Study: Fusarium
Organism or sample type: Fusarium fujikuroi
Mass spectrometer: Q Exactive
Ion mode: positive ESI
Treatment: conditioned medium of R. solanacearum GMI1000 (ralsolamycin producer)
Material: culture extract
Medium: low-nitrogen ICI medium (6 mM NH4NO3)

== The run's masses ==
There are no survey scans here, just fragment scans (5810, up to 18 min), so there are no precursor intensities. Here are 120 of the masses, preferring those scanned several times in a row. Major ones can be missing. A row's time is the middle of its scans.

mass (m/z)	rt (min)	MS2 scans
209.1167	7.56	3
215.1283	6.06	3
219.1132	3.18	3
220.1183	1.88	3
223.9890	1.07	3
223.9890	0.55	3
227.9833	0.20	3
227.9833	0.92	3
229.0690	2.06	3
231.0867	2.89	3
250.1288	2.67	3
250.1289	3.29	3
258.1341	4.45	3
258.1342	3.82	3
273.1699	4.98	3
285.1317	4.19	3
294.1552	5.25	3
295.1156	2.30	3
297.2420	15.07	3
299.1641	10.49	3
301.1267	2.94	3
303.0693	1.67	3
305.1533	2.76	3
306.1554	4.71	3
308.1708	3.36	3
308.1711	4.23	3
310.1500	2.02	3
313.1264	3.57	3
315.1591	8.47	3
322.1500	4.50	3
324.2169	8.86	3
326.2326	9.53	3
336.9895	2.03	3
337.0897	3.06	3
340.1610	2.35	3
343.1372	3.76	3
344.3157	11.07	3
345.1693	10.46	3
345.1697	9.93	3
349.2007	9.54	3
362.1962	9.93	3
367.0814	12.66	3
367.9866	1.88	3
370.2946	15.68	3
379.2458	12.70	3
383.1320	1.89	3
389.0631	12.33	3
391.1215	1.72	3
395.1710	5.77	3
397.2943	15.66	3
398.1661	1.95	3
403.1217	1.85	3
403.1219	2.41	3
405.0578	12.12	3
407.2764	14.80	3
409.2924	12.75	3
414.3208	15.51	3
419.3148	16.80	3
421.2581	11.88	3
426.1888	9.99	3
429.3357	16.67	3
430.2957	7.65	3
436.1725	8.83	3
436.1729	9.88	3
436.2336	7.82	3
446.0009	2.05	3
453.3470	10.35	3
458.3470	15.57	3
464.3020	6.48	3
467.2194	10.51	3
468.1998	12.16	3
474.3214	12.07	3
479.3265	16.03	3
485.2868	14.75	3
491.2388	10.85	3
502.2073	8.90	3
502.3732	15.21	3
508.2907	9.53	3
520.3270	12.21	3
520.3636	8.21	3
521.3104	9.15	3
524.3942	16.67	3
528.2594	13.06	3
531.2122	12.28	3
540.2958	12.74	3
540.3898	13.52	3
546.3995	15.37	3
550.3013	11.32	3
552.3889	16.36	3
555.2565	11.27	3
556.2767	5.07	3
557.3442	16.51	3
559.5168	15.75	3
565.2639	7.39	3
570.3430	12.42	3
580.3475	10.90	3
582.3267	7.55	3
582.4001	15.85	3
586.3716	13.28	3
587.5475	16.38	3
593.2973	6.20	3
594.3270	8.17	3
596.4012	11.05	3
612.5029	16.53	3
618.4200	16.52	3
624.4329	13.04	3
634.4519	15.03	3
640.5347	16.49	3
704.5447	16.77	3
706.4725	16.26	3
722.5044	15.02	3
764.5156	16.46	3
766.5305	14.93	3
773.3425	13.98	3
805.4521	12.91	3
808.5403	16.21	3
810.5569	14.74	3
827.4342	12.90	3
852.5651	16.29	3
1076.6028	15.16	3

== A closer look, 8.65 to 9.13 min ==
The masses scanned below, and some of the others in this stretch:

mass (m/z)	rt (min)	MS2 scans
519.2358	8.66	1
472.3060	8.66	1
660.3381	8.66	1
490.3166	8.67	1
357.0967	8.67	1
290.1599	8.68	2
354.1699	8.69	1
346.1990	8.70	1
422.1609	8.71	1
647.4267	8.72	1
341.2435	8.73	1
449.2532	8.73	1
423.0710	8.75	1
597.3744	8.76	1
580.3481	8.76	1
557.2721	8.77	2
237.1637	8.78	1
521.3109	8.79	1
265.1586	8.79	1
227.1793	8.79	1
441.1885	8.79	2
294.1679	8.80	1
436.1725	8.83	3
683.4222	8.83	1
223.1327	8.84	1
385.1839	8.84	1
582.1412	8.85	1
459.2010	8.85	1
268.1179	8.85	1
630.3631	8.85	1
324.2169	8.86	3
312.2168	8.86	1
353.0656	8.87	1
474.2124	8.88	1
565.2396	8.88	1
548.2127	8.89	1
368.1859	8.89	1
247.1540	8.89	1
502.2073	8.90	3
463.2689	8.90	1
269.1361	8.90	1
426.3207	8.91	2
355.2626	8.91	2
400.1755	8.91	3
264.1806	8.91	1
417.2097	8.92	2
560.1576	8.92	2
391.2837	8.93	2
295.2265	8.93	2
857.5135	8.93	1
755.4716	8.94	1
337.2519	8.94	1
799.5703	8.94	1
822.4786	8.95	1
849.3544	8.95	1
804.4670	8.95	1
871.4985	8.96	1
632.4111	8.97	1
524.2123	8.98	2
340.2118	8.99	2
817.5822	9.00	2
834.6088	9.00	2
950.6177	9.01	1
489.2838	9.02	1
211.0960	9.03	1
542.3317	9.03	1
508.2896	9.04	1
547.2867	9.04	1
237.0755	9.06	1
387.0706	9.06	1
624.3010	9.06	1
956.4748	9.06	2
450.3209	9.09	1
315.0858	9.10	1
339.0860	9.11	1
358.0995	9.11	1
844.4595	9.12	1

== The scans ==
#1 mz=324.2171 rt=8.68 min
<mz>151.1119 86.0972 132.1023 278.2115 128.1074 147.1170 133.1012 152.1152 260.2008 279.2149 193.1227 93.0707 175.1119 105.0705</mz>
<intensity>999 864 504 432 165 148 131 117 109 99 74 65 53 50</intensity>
Level 2: JA-L-Ile | C18H29NO4 | [M+H]+ | CCC=CCC1C(=O)CCC1CC(=O)NC(C(=O)O)C(C)CC No standard was run, so an isomer is possible.
Peak assignments:
m/z 86.0972 C5H12N+
m/z 93.0707 C7H9+
m/z 105.0705 C8H9+
m/z 128.1074 C7H14NO+
m/z 132.1023 C6H14NO2+
m/z 133.1012 C10H13+
m/z 147.1170 C11H15+
m/z 151.1119 C10H15O+
m/z 175.1119 C12H15O+
m/z 193.1227 C12H17O2+
m/z 260.2008 C17H26NO+ (CH2O2 + H2O lost)
m/z 278.2115 C17H28NO2+ (CH2O2 lost)

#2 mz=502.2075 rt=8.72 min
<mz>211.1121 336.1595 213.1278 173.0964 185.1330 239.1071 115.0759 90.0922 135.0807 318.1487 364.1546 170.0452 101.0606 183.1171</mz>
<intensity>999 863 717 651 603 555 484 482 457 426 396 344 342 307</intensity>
C26H32NO9+; most likely C26H31NO9 as [M+H]+. No structure assigned.
Peak assignments:
m/z 90.0922 C4H12NO+
m/z 101.0606 C5H9O2+
m/z 115.0759 C6H11O2+
m/z 170.0452 C7H8NO4+
m/z 173.0964 C12H13O+
m/z 183.1171 C14H15+
m/z 185.1330 C14H17+
m/z 211.1121 C15H15O+
m/z 213.1278 C15H17O+
m/z 239.1071 C16H15O2+
m/z 318.1487 C21H20NO2+
m/z 336.1595 C21H22NO3+
m/z 364.1546 C22H22NO4+

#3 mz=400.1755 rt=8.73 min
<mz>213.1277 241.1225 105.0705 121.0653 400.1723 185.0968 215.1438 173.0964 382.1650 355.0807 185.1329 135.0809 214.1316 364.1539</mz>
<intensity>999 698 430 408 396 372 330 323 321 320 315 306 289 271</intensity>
C22H26NO6+; most likely C22H25NO6 as [M+H]+. No structure assigned.
Peak assignments:
m/z 105.0705 C8H9+
m/z 173.0964 C12H13O+
m/z 185.0968 C13H13O+
m/z 185.1329 C14H17+
m/z 213.1277 C15H17O+
m/z 215.1438 C15H19O+
m/z 241.1225 C16H17O2+
m/z 364.1539 C22H22NO4+ (2 H2O lost)
m/z 382.1650 C22H24NO5+ (H2O lost)
m/z 400.1723 C22H26NO6+ (precursor)

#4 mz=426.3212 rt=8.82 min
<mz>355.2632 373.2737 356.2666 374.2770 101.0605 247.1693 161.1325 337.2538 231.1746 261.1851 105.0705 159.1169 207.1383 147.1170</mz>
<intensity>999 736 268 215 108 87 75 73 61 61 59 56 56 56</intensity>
Tentative: cholic acid (C24H40O5, [M+NH4]+), CC(CCC(=O)O)C1CCC2C3C(O)CC4CC(O)CCC4(C)C3CC(O)C12C, or a close isomer.
Peak assignments:
m/z 101.0605 C5H9O2+
m/z 105.0705 C8H9+
m/z 147.1170 C11H15+
m/z 159.1169 C12H15+
m/z 161.1325 C12H17+
m/z 337.2538 C24H33O+
m/z 355.2632 C24H35O2+
m/z 373.2737 C24H37O3+ (2 H2O + NH3 lost)

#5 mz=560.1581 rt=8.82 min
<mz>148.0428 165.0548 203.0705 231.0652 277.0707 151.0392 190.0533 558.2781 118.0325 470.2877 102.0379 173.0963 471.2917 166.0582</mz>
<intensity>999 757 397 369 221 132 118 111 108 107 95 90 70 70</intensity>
Ranked ion formulas (unconfirmed): C27H30NO10S+ 0.64. If C27H30NO10S+: assigned product ions: 277.0707 C14H13O6+, 231.0652 C13H11O4+, 203.0705 C12H11O3+, 190.0533 C7H12NO3S+, 173.0963 C12H13O+, 165.0548 C9H9O3+, 151.0392 C8H7O3+, 148.0428 C5H10NO2S+, 118.0325 C4H8NOS+, 102.0379 C4H8NS+.

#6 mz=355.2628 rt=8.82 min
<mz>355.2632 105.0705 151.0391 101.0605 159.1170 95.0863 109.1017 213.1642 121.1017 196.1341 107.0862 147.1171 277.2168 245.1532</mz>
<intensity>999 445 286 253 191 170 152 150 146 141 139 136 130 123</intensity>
Composition C24H35O2+; not identified further.
Peak assignments:
m/z 95.0863 C7H11+
m/z 101.0605 C5H9O2+
m/z 105.0705 C8H9+
m/z 107.0862 C8H11+
m/z 109.1017 C8H13+
m/z 121.1017 C9H13+
m/z 147.1171 C11H15+
m/z 159.1170 C12H15+
m/z 213.1642 C16H21+
m/z 245.1532 C16H21O2+
m/z 277.2168 C18H29O2+ (C6H6 lost)
m/z 355.2632 C24H35O2+ (precursor)

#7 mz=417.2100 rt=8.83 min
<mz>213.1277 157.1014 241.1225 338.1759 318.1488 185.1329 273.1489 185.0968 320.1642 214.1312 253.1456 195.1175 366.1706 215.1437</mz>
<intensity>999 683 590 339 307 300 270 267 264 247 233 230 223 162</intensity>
Likely calcium adduct ion: CaC18H37N2O4S+.

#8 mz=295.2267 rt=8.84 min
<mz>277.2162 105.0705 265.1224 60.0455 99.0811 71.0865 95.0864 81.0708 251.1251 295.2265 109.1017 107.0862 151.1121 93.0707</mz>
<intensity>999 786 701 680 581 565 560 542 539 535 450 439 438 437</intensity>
C18H31O3+; most likely C18H30O3 as [M+H]+. No structure assigned.
Peak assignments:
m/z 71.0865 C5H11+
m/z 81.0708 C6H9+
m/z 93.0707 C7H9+
m/z 95.0864 C7H11+
m/z 99.0811 C6H11O+
m/z 105.0705 C8H9+
m/z 107.0862 C8H11+
m/z 109.1017 C8H13+
m/z 151.1121 C10H15O+
m/z 277.2162 C18H29O2+ (H2O lost)
m/z 295.2265 C18H31O3+ (precursor)

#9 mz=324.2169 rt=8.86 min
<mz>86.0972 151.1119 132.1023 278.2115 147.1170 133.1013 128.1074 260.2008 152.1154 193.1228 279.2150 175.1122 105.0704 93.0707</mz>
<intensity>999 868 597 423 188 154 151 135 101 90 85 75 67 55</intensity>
Neutral formula C18H29NO4 ([M+H]+); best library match JA-L-Ile, SMILES CCC=CCC1C(=O)CCC1CC(=O)NC(C(=O)O)C(C)CC. Stereochemistry is not determined.
Peak assignments:
m/z 86.0972 C5H12N+
m/z 93.0707 C7H9+
m/z 105.0704 C8H9+
m/z 128.1074 C7H14NO+
m/z 132.1023 C6H14NO2+
m/z 133.1013 C10H13+
m/z 147.1170 C11H15+
m/z 151.1119 C10H15O+
m/z 175.1122 C12H15O+
m/z 193.1228 C12H17O2+
m/z 260.2008 C17H26NO+ (CH2O2 + H2O lost)
m/z 278.2115 C17H28NO2+ (CH2O2 lost)

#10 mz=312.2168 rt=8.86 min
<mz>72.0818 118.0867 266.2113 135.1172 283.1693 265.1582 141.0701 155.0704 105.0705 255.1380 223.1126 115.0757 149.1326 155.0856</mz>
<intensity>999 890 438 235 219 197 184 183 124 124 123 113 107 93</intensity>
C17H30NO4+; most likely C17H29NO4 as [M+H]+. No structure assigned.
Peak assignments:
m/z 72.0818 C4H10N+
m/z 105.0705 C8H9+
m/z 115.0757 C6H11O2+
m/z 118.0867 C5H12NO2+
m/z 135.1172 C10H15+
m/z 141.0701 C11H9+
m/z 149.1326 C11H17+
m/z 155.0704 C8H11O3+
m/z 155.0856 C12H11+
m/z 266.2113 C16H28NO2+ (CH2O2 lost)
Possible structures for C17H29NO4 [M+H]+ (probability):
CCCCCC1C(=O)CCC1CC(=O)NC(C(=O)O)C(C)C (in silico): 0.14
none of these: 0.86

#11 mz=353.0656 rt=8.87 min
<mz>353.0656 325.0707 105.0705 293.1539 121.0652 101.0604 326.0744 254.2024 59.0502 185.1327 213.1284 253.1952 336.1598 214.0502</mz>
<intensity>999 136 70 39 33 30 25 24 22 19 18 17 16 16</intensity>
Tentative composition C19H13O7+. A better scan would help confirm this.

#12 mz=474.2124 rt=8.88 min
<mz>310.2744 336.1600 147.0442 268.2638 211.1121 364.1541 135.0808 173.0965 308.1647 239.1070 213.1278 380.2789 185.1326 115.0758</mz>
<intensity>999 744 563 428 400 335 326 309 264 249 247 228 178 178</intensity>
C25H32NO8+; most likely C25H31NO8 as [M+H]+. No structure assigned. A better scan would help confirm this.
Peak assignments:
m/z 115.0758 C6H11O2+
m/z 147.0442 C9H7O2+
m/z 173.0965 C12H13O+
m/z 185.1326 C14H17+
m/z 211.1121 C15H15O+
m/z 213.1278 C15H17O+
m/z 239.1070 C16H15O2+
m/z 308.1647 C20H22NO2+
m/z 336.1600 C21H22NO3+
m/z 364.1541 C22H22NO4+

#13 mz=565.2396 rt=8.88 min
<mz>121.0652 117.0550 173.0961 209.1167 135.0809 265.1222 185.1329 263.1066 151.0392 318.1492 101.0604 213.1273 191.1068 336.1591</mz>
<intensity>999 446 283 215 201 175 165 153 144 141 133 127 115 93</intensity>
Tentative composition C27H37N2O11+. Another ion of the same compound would help confirm this.
Peak assignments:
m/z 101.0604 C5H9O2+
m/z 117.0550 C5H9O3+
m/z 151.0392 C8H7O3+
m/z 173.0961 C12H13O+
m/z 185.1329 C14H17+
m/z 191.1068 C12H15O2+
m/z 209.1167 C12H17O3+
m/z 213.1273 C15H17O+
m/z 263.1066 C18H15O2+
m/z 265.1222 C18H17O2+
m/z 336.1591 C21H22NO3+

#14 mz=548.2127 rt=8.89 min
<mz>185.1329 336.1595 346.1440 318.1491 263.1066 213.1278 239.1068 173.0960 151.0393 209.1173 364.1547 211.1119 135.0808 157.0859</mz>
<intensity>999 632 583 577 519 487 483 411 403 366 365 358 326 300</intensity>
C27H34NO11+; most likely C27H33NO11 as [M+H]+. No structure assigned.
Peak assignments:
m/z 151.0393 C8H7O3+
m/z 157.0859 C8H13O3+
m/z 173.0960 C12H13O+
m/z 185.1329 C14H17+
m/z 209.1173 C12H17O3+
m/z 211.1119 C15H15O+
m/z 213.1278 C15H17O+
m/z 239.1068 C16H15O2+
m/z 263.1066 C18H15O2+
m/z 318.1491 C21H20NO2+
m/z 336.1595 C21H22NO3+
m/z 346.1440 C19H22O6+•
m/z 364.1547 C22H22NO4+

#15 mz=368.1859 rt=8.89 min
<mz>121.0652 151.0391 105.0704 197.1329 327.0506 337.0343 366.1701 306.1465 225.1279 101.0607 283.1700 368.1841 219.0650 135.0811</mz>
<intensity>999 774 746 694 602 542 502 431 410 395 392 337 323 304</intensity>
C22H26NO4+; most likely C22H25NO4 as [M+H]+. No structure assigned.
Peak assignments:
m/z 101.0607 C5H9O2+
m/z 105.0704 C8H9+
m/z 151.0391 C8H7O3+
m/z 197.1329 C15H17+
m/z 219.0650 C12H11O4+
m/z 225.1279 C16H17O+
m/z 283.1700 C19H23O2+ (C3H3NO2 lost)
m/z 368.1841 C22H26NO4+ (precursor)

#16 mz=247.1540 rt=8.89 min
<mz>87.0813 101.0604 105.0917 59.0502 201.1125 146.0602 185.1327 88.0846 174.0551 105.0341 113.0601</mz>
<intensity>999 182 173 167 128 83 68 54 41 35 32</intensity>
C12H23O5+; most likely C12H22O5 as [M+H]+. No structure assigned.
Peak assignments:
m/z 59.0502 C3H7O+
m/z 87.0813 C5H11O+
m/z 101.0604 C5H9O2+
m/z 105.0917 C5H13O2+
m/z 201.1125 C10H17O4+ (C2H6O lost)

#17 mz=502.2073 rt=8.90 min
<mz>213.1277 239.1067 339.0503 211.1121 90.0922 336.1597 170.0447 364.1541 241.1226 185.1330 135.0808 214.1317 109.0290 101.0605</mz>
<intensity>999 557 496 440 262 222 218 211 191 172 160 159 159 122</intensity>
C26H32NO9+; most likely C26H31NO9 as [M+H]+. No structure assigned.
Peak assignments:
m/z 90.0922 C4H12NO+
m/z 101.0605 C5H9O2+
m/z 109.0290 C6H5O2+
m/z 170.0447 C7H8NO4+
m/z 185.1330 C14H17+
m/z 211.1121 C15H15O+
m/z 213.1277 C15H17O+
m/z 239.1067 C16H15O2+
m/z 241.1226 C16H17O2+
m/z 336.1597 C21H22NO3+
m/z 364.1541 C22H22NO4+

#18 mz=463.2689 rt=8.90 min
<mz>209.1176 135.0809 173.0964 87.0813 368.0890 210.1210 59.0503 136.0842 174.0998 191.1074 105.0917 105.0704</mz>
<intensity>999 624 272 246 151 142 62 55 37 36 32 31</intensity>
Low-mass fragments fit 87.0813 C5H11O+.

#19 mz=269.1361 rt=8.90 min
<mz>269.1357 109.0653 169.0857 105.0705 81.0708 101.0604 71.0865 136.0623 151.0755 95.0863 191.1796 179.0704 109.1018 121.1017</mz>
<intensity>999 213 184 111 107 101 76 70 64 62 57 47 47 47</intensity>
Comes out with scan 16, and the two masses fit one molecule, C12H22O5, as [M+H]+ there and [M+Na]+ here. Without that clue: Low-mass fragments fit 109.1018 C8H13+, 105.0705 C8H9+, 101.0604 C5H9O2+, 95.0863 C7H11+, 81.0708 C6H9+, 71.0865 C5H11+.

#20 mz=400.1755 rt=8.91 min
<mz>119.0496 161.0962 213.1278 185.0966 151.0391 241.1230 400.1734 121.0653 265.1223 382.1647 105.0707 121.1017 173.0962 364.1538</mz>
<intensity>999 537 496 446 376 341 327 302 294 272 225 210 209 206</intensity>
Composition C22H26NO6+; not identified further.
Peak assignments:
m/z 105.0707 C8H9+
m/z 119.0496 C8H7O+
m/z 121.1017 C9H13+
m/z 151.0391 C8H7O3+
m/z 161.0962 C11H13O+
m/z 173.0962 C12H13O+
m/z 185.0966 C13H13O+
m/z 213.1278 C15H17O+
m/z 241.1230 C16H17O2+
m/z 265.1223 C18H17O2+
m/z 364.1538 C22H22NO4+ (2 H2O lost)
m/z 382.1647 C22H24NO5+ (H2O lost)
m/z 400.1734 C22H26NO6+ (precursor)

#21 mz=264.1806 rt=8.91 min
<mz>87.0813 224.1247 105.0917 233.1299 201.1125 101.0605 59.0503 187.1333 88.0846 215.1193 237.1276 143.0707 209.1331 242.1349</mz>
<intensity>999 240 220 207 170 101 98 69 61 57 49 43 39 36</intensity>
Elutes with scan 16, and the two masses fit one molecule, C12H22O5, as [M+H]+ there and [M+NH4]+ here. The ion is then C12H26NO5+.
Peak assignments:
m/z 59.0503 C3H7O+
m/z 87.0813 C5H11O+
m/z 101.0605 C5H9O2+
m/z 105.0917 C5H13O2+
m/z 143.0707 C7H11O3+
m/z 187.1333 C10H19O3+ (C2H7NO2 lost)
m/z 201.1125 C10H17O4+

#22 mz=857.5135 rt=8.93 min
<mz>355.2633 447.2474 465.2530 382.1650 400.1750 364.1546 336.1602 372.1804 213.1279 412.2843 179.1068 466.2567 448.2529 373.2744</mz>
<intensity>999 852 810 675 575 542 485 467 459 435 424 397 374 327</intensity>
No confident match or formula.

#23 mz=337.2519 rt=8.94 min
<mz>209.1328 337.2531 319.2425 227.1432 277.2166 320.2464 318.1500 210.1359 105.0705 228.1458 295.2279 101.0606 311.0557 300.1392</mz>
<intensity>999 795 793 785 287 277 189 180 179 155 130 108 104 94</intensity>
Composition C24H33O+; not identified further. May be an in-source fragment.
Peak assignments:
m/z 105.0705 C8H9+
m/z 209.1328 C16H17+
m/z 227.1432 C16H19O+
m/z 319.2425 C24H31+ (H2O lost)
m/z 337.2531 C24H33O+ (precursor)

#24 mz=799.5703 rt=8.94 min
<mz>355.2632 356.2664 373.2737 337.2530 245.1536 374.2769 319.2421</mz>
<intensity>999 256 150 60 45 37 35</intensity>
Composition C48H79O9+; not identified further. Another ion of the same compound would help confirm this.
Peak assignments:
m/z 245.1536 C16H21O2+
m/z 337.2530 C24H33O+
m/z 355.2632 C24H35O2+
m/z 373.2737 C24H37O3+

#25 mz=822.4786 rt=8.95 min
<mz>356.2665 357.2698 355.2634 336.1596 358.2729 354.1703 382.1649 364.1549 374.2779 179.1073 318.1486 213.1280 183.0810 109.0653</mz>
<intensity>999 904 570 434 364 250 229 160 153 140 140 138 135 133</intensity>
Low-mass fragments fit 109.0653 C7H9O+.

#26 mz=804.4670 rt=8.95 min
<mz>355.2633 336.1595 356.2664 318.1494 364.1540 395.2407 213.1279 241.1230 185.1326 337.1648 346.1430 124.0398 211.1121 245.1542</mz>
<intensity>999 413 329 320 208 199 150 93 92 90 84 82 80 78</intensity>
Low-mass fragments fit 124.0398 C6H6NO2+.

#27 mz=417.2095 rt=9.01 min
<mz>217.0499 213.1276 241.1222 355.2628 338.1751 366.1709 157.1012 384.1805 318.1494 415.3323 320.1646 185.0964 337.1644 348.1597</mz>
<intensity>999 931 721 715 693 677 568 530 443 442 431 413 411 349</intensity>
Likely calcium adduct ion: CaC18H37N2O4S+.

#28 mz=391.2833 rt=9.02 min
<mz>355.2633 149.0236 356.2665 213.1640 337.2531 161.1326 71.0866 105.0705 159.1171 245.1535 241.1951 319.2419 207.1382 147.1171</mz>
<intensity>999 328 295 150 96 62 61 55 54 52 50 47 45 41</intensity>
Composition C24H39O4+; not identified further.
Peak assignments:
m/z 71.0866 C5H11+
m/z 105.0705 C8H9+
m/z 147.1171 C11H15+
m/z 149.0236 C8H5O3+
m/z 159.1171 C12H15+
m/z 161.1326 C12H17+
m/z 207.1382 C13H19O2+
m/z 213.1640 C16H21+
m/z 241.1951 C18H25+
m/z 245.1535 C16H21O2+
m/z 319.2419 C24H31+
m/z 337.2531 C24H33O+ (3 H2O lost)
m/z 355.2633 C24H35O2+ (2 H2O lost)

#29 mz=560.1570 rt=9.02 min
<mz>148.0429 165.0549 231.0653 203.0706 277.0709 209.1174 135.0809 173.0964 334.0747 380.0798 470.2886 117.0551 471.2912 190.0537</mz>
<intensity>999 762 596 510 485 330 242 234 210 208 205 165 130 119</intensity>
Ranked ion formulas (unconfirmed): C27H30NO10S+ 0.33. Low-mass fragments fit 117.0551 C5H9O3+.

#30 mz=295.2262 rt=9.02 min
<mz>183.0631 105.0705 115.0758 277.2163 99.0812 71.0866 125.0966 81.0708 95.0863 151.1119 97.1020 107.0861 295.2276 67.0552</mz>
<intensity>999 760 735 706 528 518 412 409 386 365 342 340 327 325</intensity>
C18H31O3+; most likely C18H30O3 as [M+H]+. No structure assigned.
Peak assignments:
m/z 67.0552 C5H7+
m/z 71.0866 C5H11+
m/z 81.0708 C6H9+
m/z 95.0863 C7H11+
m/z 97.1020 C7H13+
m/z 99.0812 C6H11O+
m/z 105.0705 C8H9+
m/z 107.0861 C8H11+
m/z 115.0758 C6H11O2+
m/z 125.0966 C8H13O+
m/z 151.1119 C10H15O+
m/z 277.2163 C18H29O2+ (H2O lost)
m/z 295.2276 C18H31O3+ (precursor)

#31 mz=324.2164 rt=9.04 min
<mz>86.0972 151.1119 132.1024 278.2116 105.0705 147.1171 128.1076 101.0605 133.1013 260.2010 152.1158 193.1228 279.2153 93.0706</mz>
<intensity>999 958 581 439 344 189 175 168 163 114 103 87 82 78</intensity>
Formula C18H29NO4, ion [M+H]+. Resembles JA-L-Ile (C(C(=O)NC(C(=O)O)C(C)CC)C1CCC(=O)C1CC=CCC) but not peak for peak; possibly an isomer.
Peak assignments:
m/z 86.0972 C5H12N+
m/z 93.0706 C7H9+
m/z 105.0705 C8H9+
m/z 128.1076 C7H14NO+
m/z 132.1024 C6H14NO2+
m/z 133.1013 C10H13+
m/z 147.1171 C11H15+
m/z 151.1119 C10H15O+
m/z 193.1228 C12H17O2+
m/z 260.2010 C17H26NO+ (CH2O2 + H2O lost)
m/z 278.2116 C17H28NO2+ (CH2O2 lost)

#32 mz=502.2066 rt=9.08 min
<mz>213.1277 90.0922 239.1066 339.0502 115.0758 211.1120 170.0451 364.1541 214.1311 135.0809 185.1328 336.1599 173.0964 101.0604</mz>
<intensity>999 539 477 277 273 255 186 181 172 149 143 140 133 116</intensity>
Tentative composition C26H32NO9+.
Peak assignments:
m/z 90.0922 C4H12NO+
m/z 101.0604 C5H9O2+
m/z 115.0758 C6H11O2+
m/z 170.0451 C7H8NO4+
m/z 173.0964 C12H13O+
m/z 185.1328 C14H17+
m/z 211.1120 C15H15O+
m/z 213.1277 C15H17O+
m/z 239.1066 C16H15O2+
m/z 336.1599 C21H22NO3+
m/z 364.1541 C22H22NO4+

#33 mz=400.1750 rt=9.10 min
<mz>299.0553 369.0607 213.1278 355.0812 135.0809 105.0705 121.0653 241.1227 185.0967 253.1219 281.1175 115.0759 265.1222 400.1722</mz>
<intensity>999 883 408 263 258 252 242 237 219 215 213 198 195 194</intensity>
Composition C22H26NO6+; not identified further.
Peak assignments:
m/z 105.0705 C8H9+
m/z 115.0759 C6H11O2+
m/z 185.0967 C13H13O+
m/z 213.1278 C15H17O+
m/z 241.1227 C16H17O2+
m/z 253.1219 C17H17O2+
m/z 265.1222 C18H17O2+
m/z 281.1175 C18H17O3+
m/z 299.0553 C16H11O6+
m/z 400.1722 C22H26NO6+ (precursor)

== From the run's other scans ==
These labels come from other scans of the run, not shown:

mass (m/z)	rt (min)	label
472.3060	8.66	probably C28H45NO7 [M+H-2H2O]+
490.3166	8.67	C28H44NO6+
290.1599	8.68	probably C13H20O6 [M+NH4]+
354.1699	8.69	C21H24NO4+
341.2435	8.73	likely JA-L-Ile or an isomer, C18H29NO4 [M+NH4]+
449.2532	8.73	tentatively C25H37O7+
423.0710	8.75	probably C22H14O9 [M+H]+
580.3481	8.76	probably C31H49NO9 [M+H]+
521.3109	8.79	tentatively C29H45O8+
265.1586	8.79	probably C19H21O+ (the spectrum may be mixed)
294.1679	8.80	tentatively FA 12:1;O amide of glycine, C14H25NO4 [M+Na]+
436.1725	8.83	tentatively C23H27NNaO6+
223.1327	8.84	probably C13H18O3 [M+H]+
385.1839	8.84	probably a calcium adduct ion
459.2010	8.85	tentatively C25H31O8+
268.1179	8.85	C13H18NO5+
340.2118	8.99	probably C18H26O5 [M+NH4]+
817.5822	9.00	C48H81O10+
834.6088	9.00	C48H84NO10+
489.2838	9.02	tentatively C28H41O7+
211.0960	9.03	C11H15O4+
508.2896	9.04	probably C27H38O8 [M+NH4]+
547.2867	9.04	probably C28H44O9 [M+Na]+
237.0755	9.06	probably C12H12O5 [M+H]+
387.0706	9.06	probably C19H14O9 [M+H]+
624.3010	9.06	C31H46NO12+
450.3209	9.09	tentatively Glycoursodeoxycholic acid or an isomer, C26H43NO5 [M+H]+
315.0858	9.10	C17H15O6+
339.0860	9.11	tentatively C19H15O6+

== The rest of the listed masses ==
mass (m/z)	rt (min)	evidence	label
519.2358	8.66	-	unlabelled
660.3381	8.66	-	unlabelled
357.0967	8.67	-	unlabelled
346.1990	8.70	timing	probably [M+Na]+ of the molecule that gives 341.2435 (likely JA-L-Ile or an isomer)
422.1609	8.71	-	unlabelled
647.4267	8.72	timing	probably [2M+H]+ of the molecule that gives 341.2435 (likely JA-L-Ile or an isomer)
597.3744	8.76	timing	probably [M+NH4]+ of the molecule that gives 580.3481 (C31H49NO9)
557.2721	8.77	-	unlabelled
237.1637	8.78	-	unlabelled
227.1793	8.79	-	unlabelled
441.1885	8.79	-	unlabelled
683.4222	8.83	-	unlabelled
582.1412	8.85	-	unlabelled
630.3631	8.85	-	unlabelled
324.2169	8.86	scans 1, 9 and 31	putatively JA-L-Ile or an isomer, C18H29NO4 [M+H]+
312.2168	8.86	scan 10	probably C17H29NO4 [M+H]+
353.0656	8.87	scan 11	tentatively C19H13O7+
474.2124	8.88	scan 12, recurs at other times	probably C25H31NO8 [M+H]+ (perhaps background, or a peak's tail)
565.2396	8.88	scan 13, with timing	probably [M+NH4]+ of the molecule that gives 548.2127 (C27H33NO11)
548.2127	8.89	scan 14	probably C27H33NO11 [M+H]+
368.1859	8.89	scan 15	probably C22H25NO4 [M+H]+
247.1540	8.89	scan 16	probably C12H22O5 [M+H]+
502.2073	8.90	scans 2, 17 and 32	probably C26H31NO9 [M+H]+
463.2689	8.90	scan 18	unlabelled
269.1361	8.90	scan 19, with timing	probably [M+Na]+ of the molecule that gives 247.1540 (C12H22O5)
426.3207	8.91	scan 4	tentatively cholic acid or an isomer, C24H40O5 [M+NH4]+
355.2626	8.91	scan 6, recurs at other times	C24H35O2+ (perhaps background, or a peak's tail)
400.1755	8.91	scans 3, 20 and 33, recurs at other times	probably C22H25NO6 [M+H]+ (perhaps background, or a peak's tail)
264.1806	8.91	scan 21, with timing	probably [M+NH4]+ of the molecule that gives 247.1540 (C12H22O5)
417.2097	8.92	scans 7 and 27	probably a calcium adduct ion
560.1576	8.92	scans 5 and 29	unlabelled
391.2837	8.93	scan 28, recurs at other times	C24H39O4+ (perhaps background, or a peak's tail)
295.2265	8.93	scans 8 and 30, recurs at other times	probably C18H30O3 [M+H]+ (perhaps background, or a peak's tail)
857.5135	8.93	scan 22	unlabelled
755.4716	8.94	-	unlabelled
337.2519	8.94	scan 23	probably C24H33O+
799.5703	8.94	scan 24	probably C48H79O9+
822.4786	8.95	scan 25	unlabelled
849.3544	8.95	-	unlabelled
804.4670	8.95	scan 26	unlabelled
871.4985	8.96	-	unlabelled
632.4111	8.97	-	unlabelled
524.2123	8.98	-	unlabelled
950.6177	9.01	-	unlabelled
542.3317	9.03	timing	probably [M+NH4]+ of the molecule that gives 547.2867 (C28H44O9)
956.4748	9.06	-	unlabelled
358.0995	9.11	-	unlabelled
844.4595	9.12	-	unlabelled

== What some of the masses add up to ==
- At 8.73 min, 3 masses probably come from one molecule, likely JA-L-Ile or an isomer (C18H29NO4): 341.2435 [M+NH4]+, 346.1990 [M+Na]+ and 647.4267 [2M+H]+.
- At 8.76 min, 2 masses probably come from one molecule, C31H49NO9: 580.3481 [M+H]+ and 597.3744 [M+NH4]+.
- At 8.89 min, 2 masses probably come from one molecule, C27H33NO11: 548.2127 [M+H]+ and 565.2396 [M+NH4]+.
- At 8.89 min, 3 masses probably come from one molecule, C12H22O5: 247.1540 [M+H]+, 269.1361 [M+Na]+ and 264.1806 [M+NH4]+.
- At 9.04 min, 2 masses probably come from one molecule, C28H44O9: 547.2867 [M+Na]+ and 542.3317 [M+NH4]+.